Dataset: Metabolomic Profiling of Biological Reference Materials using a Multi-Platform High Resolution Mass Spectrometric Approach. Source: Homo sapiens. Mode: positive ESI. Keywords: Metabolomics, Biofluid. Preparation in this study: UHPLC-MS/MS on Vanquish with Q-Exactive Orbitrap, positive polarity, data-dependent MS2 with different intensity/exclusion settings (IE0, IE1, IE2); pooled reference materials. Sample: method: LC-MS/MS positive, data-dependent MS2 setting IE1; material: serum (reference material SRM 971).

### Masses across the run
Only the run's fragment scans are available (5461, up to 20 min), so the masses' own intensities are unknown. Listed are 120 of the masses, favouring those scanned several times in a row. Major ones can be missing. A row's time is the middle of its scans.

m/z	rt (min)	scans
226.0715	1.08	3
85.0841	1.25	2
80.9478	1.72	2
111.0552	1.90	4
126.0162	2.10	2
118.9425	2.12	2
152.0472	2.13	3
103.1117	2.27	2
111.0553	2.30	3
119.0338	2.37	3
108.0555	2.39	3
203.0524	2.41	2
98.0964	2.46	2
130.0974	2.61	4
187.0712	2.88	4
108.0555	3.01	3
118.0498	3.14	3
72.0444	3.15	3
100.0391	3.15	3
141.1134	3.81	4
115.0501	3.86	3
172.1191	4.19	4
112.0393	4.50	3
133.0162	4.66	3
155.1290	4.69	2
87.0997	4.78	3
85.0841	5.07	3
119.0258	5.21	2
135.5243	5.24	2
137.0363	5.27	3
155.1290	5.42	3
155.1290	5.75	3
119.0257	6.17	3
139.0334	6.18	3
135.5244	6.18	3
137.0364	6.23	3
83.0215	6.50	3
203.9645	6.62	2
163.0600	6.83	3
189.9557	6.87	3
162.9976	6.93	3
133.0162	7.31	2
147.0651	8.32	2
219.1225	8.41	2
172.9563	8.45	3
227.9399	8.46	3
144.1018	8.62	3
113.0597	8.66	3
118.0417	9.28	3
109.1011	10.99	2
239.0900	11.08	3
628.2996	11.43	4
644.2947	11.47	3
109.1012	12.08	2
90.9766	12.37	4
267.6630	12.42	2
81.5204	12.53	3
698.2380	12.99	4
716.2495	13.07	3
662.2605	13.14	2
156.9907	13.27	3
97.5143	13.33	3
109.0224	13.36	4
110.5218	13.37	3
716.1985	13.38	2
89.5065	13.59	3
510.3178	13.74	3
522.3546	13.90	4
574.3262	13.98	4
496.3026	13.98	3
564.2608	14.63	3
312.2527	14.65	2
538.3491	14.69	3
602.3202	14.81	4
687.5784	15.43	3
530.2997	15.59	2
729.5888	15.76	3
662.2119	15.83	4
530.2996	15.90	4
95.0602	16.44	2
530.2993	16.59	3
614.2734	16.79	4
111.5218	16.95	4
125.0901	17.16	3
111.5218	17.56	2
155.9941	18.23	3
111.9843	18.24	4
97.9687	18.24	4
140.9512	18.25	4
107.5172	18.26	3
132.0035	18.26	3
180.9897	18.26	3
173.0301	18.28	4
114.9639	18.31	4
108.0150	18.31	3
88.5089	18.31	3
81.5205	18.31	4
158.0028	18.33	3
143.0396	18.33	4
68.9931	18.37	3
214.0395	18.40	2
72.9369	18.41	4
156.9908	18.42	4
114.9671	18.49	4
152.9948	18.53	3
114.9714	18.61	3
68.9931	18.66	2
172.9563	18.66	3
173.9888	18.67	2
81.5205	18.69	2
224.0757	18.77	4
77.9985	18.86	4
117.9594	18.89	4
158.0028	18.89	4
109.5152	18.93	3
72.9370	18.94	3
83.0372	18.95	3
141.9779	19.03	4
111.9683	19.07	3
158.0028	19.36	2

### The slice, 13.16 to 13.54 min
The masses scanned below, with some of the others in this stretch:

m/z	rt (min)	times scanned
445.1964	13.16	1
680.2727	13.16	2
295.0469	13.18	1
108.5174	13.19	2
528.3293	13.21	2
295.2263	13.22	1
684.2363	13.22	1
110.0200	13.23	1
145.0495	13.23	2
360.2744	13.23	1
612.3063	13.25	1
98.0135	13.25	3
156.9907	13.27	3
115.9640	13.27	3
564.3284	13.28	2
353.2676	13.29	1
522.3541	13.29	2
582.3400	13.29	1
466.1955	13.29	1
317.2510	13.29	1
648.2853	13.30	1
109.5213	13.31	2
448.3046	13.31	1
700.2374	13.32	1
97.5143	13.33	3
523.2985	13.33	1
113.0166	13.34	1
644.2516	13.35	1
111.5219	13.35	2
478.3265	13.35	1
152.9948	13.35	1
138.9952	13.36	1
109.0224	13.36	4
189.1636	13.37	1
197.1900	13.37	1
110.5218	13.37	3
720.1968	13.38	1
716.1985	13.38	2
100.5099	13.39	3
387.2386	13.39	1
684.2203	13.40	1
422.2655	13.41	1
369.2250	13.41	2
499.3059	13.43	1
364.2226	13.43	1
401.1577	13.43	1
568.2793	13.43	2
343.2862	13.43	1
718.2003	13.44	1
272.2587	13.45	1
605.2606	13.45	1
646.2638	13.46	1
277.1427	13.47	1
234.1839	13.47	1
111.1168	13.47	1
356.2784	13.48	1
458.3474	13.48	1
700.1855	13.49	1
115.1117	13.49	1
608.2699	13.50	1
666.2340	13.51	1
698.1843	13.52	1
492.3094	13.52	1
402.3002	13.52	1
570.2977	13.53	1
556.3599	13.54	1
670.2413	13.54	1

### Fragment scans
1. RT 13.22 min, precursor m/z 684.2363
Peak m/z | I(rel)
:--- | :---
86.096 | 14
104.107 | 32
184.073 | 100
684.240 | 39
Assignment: Level 4: C35H31F2N7O6 | [M+H]+.
Assigned peaks:
  86.096 C5H12N+
  104.107 C5H14NO+
  684.240 C35H32F2N7O6+ precursor

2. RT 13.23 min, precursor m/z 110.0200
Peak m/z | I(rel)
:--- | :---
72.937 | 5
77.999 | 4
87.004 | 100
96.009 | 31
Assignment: Reads as inorganic or metal-containing ion.

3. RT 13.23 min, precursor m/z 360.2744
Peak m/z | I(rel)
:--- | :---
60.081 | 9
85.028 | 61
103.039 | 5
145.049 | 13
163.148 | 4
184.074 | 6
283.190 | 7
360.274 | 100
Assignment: Fragments are those of a acylcarnitine. Mass fits CAR 12:0;O, C19H37NO5, as [M+H]+. Only the carbons, unsaturation and extra oxygens of the chain are known.
Assigned peaks:
  60.081 C3H10N+
  85.028 C4H5O2+
  103.039 C4H7O3+
  145.049 C6H9O4+
  163.148 C12H19+
  283.190 C16H27O4+
  360.274 C19H38NO5+ precursor

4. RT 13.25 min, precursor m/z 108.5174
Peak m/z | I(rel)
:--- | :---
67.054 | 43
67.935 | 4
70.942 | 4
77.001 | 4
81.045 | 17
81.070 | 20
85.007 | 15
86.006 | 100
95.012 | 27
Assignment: Formula: undetermined. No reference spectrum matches.

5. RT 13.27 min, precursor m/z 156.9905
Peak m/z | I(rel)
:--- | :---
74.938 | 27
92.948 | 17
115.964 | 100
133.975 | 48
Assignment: Reads as inorganic or metal-containing ion.

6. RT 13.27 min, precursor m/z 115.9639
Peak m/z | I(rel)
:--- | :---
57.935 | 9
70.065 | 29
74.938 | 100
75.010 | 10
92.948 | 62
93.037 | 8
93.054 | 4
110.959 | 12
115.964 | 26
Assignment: Reads as inorganic or metal-containing ion.

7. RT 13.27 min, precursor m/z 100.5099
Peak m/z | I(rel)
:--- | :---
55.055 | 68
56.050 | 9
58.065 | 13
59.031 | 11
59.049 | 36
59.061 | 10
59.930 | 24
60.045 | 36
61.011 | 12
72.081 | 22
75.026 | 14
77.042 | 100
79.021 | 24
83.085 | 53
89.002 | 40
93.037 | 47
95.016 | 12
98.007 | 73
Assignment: Formula: undetermined. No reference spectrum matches.

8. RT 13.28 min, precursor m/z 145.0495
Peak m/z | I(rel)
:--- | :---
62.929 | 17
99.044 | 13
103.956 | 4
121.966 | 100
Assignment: Ion formula C6H9O4+; adduct and structure open. Much of the strong signal is not assigned to this ion.

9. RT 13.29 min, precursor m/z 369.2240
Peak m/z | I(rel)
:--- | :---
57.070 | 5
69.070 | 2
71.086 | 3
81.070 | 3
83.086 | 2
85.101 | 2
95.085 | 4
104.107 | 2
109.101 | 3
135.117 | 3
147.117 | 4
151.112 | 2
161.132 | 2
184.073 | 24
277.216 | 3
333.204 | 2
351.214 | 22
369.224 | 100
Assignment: Mass differences fit H2O to 351.214. Ranked ion formulas (unconfirmed): C18H34NaO6+, score 0.84. If right, neutral C18H34O6, [M+Na]+. If C18H34NaO6+: assigned product ions: 351.214 C18H32NaO5+, 277.216 C18H29O2+, 161.132 C12H17+, 151.112 C10H15O+, 147.117 C11H15+, 135.117 C10H15+, 109.101 C8H13+, 95.085 C7H11+, 85.101 C6H13+, 83.086 C6H11+, 81.070 C6H9+, 71.086 C5H11+, 69.070 C5H9+, 57.070 C4H9+. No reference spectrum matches.

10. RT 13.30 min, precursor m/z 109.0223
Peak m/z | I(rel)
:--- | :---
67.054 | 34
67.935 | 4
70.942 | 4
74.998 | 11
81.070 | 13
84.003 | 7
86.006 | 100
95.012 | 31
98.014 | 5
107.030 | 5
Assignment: Formula: undetermined. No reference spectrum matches.

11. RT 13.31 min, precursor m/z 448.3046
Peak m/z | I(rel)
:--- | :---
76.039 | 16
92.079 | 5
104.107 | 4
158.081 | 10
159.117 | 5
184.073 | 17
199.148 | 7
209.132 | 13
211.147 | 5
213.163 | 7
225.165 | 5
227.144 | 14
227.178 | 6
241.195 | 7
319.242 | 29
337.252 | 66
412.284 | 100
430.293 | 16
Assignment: Putatively glycocholic acid (C26H43NO6, [M+H-H2O]+): C1(O)CCC2(C)C(C1)CC(O)C1C2CC(O)C2(C)C(C(C)CCC(O)=NCC(=O)O)CCC12.
Assigned peaks:
  76.039 C2H6NO2+
  158.081 C7H12NO3+ from *C(C)CCC(O)=NCC(=O)O
  159.117 C12H15+
  199.148 C15H19+
  209.132 C16H17+
  211.147 C16H19+
  213.163 C16H21+
  227.144 C16H19O+
  227.178 C17H23+
  241.195 C18H25+
  319.242 C24H31+
  337.252 C24H33O+
  412.284 C26H38NO3+ loss of 2 H2O

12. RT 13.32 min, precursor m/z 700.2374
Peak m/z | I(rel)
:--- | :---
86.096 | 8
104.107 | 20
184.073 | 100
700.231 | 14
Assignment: Low-mass fragments fit 104.107 C5H14NO+, 86.096 C5H12N+. Commonly read as 104.107 (choline), though other structures fit. Formula: undetermined. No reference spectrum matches.

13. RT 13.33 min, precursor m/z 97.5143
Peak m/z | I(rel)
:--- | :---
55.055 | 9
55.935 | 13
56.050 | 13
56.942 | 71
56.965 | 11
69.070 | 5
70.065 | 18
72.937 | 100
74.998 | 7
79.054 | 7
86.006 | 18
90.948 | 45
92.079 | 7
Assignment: Formula: undetermined. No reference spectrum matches.

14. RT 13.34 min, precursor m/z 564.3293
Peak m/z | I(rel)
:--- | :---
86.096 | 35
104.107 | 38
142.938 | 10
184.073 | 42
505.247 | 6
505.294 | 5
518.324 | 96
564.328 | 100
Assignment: Mass differences fit CH2O2 to 518.324. Low-mass fragments fit 104.107 C5H14NO+, 86.096 C5H12N+. Commonly read as 104.107 (choline), though other structures fit. Formula: undetermined. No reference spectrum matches.

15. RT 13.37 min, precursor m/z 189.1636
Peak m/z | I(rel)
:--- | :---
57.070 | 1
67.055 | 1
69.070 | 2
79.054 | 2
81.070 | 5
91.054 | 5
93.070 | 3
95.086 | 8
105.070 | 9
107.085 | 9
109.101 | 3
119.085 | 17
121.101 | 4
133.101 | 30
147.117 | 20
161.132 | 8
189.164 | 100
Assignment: Ion formula C14H21+; adduct and structure open.
Assigned peaks:
  57.070 C4H9+
  67.055 C5H7+
  69.070 C5H9+
  79.054 C6H7+
  81.070 C6H9+
  91.054 C7H7+ loss of C7H14
  93.070 C7H9+ loss of C7H12
  95.086 C7H11+ loss of C7H10
  105.070 C8H9+ loss of C6H12
  107.085 C8H11+ loss of C6H10
  109.101 C8H13+ loss of C6H8
  119.085 C9H11+ loss of C5H10
  121.101 C9H13+ loss of C5H8
  133.101 C10H13+ loss of C4H8
  147.117 C11H15+ loss of C3H6
  161.132 C12H17+ loss of C2H4
  189.164 C14H21+ precursor

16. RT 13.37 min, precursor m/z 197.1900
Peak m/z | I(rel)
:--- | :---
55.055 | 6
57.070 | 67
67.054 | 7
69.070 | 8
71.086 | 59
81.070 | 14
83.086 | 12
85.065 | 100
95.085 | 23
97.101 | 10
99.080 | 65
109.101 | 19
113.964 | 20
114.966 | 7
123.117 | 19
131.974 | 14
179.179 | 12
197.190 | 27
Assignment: Ion formula C13H25O+; adduct and structure open.
Assigned peaks:
  55.055 C4H7+
  57.070 C4H9+
  67.054 C5H7+
  69.070 C5H9+
  71.086 C5H11+
  81.070 C6H9+
  83.086 C6H11+
  85.065 C5H9O+
  95.085 C7H11+
  97.101 C7H13+
  99.080 C6H11O+ loss of C7H14
  109.101 C8H13+ loss of C5H12O
  123.117 C9H15+ loss of C4H10O
  179.179 C13H23+ loss of H2O
  197.190 C13H25O+ precursor

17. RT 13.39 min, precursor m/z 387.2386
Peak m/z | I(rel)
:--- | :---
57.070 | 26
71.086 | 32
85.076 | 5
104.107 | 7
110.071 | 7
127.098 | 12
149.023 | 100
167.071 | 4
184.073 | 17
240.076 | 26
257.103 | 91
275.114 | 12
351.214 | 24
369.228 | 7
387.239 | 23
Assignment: Best ion formula, uncertain: C21H31N4O3+.
Assigned peaks:
  57.070 C4H9+
  71.086 C5H11+
  85.076 C4H9N2+
  104.107 C5H14NO+
  110.071 C5H8N3+
  127.098 C5H11N4+
  149.023 C8H5O3+
  167.071 C9H11O3+
  257.103 C13H13N4O2+
  275.114 C13H15N4O3+
  369.228 C21H29N4O2+ loss of H2O
  387.239 C21H31N4O3+ precursor

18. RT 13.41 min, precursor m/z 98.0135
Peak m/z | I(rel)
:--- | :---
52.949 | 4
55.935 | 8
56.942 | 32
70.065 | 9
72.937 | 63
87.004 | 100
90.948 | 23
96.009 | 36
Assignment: Reads as inorganic or metal-containing ion. A better scan would help confirm this.

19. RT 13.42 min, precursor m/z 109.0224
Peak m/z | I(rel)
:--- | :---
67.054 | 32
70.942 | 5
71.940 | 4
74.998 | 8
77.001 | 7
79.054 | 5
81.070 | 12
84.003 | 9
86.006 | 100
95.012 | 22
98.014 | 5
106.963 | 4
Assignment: Formula: undetermined. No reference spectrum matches.

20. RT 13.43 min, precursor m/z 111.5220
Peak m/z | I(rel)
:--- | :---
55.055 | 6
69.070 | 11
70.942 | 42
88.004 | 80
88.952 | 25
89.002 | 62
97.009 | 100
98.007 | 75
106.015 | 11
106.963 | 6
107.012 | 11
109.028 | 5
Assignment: Formula: undetermined. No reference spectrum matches.

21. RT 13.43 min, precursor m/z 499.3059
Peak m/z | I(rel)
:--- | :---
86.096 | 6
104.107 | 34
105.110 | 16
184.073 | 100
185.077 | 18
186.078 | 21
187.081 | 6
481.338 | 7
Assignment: Low-mass fragments fit 104.107 C5H14NO+, 86.096 C5H12N+. Commonly read as 104.107 (choline), though other structures fit. Formula: undetermined. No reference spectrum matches.

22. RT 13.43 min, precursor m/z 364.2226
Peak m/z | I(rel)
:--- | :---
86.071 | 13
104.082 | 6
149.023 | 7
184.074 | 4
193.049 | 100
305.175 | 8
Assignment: Ranked ion formulas (unconfirmed): C19H30N3O4+, score 0.86. If right, neutral C19H29N3O4, [M+H]+. If C19H30N3O4+: assigned product ions: 305.175 C18H25O4+, 193.049 C10H9O4+, 149.023 C8H5O3+, 104.082 C3H10N3O+, 86.071 C3H8N3+. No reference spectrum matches.

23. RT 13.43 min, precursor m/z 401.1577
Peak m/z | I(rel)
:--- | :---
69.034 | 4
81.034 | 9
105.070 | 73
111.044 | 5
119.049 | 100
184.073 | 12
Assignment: C22H25O7+; most likely C22H24O7 as [M+H]+. No structure assigned. Class: Benzene and substituted derivatives.
Assigned peaks:
  69.034 C4H5O+
  81.034 C5H5O+
  105.070 C8H9+
  111.044 C6H7O2+
  119.049 C8H7O+

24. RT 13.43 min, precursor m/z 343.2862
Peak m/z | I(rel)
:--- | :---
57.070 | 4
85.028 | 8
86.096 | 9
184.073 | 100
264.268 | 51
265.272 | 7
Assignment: Low-mass fragments fit 86.096 C5H12N+, 85.028 C4H5O2+. Formula: undetermined. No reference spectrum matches.

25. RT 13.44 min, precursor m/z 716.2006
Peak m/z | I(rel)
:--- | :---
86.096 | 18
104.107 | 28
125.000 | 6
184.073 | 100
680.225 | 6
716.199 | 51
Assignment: Low-mass fragments fit 104.107 C5H14NO+, 86.096 C5H12N+. Commonly read as 104.107 (choline), though other structures fit. Formula: undetermined. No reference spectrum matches.

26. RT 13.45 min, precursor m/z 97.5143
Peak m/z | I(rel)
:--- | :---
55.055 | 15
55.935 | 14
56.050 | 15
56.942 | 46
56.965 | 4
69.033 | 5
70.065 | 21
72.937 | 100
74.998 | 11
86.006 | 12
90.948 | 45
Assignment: Formula: undetermined. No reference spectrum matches.

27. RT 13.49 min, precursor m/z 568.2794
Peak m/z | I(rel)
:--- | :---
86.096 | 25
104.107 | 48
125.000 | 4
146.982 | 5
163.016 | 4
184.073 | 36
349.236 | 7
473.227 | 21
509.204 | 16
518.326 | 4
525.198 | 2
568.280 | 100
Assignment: Low-mass fragments fit 104.107 C5H14NO+, 86.096 C5H12N+. Commonly read as 104.107 (choline), though other structures fit. Formula: undetermined. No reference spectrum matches.

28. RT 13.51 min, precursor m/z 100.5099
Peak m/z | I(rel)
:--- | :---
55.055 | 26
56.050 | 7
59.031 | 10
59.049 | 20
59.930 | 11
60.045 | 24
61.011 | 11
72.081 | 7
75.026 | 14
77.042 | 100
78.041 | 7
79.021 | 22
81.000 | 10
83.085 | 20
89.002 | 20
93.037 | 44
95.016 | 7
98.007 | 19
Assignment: Formula: undetermined. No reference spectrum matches.

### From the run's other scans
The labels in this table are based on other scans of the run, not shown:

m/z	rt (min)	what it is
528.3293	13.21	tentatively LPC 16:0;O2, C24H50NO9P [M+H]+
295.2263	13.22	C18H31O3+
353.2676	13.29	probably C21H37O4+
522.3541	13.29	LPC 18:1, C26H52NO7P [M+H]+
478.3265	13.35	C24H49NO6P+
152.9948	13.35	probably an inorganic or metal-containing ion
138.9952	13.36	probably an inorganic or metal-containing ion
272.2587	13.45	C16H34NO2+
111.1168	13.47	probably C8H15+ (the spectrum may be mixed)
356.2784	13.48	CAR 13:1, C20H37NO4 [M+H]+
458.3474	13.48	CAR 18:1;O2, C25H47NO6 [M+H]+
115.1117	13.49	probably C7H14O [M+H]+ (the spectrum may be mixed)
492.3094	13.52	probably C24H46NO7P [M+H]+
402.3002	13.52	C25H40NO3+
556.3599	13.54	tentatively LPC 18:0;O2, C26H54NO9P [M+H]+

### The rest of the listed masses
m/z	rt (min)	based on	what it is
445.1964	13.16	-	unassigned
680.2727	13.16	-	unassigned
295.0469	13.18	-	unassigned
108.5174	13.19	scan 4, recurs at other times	unassigned (perhaps background, or a peak's tail)
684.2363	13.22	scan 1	probably C35H31F2N7O6 [M+H]+
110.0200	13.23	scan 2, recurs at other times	probably an inorganic or metal-containing ion (perhaps background, or a peak's tail)
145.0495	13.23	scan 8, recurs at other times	probably C6H9O4+ (the spectrum may be mixed) (perhaps background, or a peak's tail)
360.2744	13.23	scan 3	CAR 12:0;O, C19H37NO5 [M+H]+
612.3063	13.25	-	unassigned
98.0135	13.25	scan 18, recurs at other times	probably an inorganic or metal-containing ion (perhaps background, or a peak's tail)
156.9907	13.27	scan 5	probably an inorganic or metal-containing ion
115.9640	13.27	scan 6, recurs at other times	probably an inorganic or metal-containing ion (perhaps background, or a peak's tail)
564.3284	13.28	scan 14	unassigned
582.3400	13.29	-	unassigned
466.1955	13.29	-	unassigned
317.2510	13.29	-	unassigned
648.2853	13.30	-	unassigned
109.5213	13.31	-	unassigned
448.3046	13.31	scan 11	putatively glycocholic acid, C26H43NO6 [M+H-H2O]+
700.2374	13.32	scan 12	unassigned
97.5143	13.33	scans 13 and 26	unassigned
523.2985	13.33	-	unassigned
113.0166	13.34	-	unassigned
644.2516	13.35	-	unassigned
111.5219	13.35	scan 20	unassigned
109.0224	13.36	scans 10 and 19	unassigned
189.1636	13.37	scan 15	C14H21+
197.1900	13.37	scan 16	C13H25O+
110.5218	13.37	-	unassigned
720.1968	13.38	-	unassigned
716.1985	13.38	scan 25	unassigned
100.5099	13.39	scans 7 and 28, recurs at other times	unassigned (perhaps background, or a peak's tail)
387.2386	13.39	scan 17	tentatively C21H31N4O3+
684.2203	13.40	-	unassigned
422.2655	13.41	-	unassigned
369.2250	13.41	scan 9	unassigned
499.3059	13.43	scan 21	unassigned
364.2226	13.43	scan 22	unassigned
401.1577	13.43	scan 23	probably C22H24O7 [M+H]+
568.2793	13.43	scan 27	unassigned
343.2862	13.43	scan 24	unassigned
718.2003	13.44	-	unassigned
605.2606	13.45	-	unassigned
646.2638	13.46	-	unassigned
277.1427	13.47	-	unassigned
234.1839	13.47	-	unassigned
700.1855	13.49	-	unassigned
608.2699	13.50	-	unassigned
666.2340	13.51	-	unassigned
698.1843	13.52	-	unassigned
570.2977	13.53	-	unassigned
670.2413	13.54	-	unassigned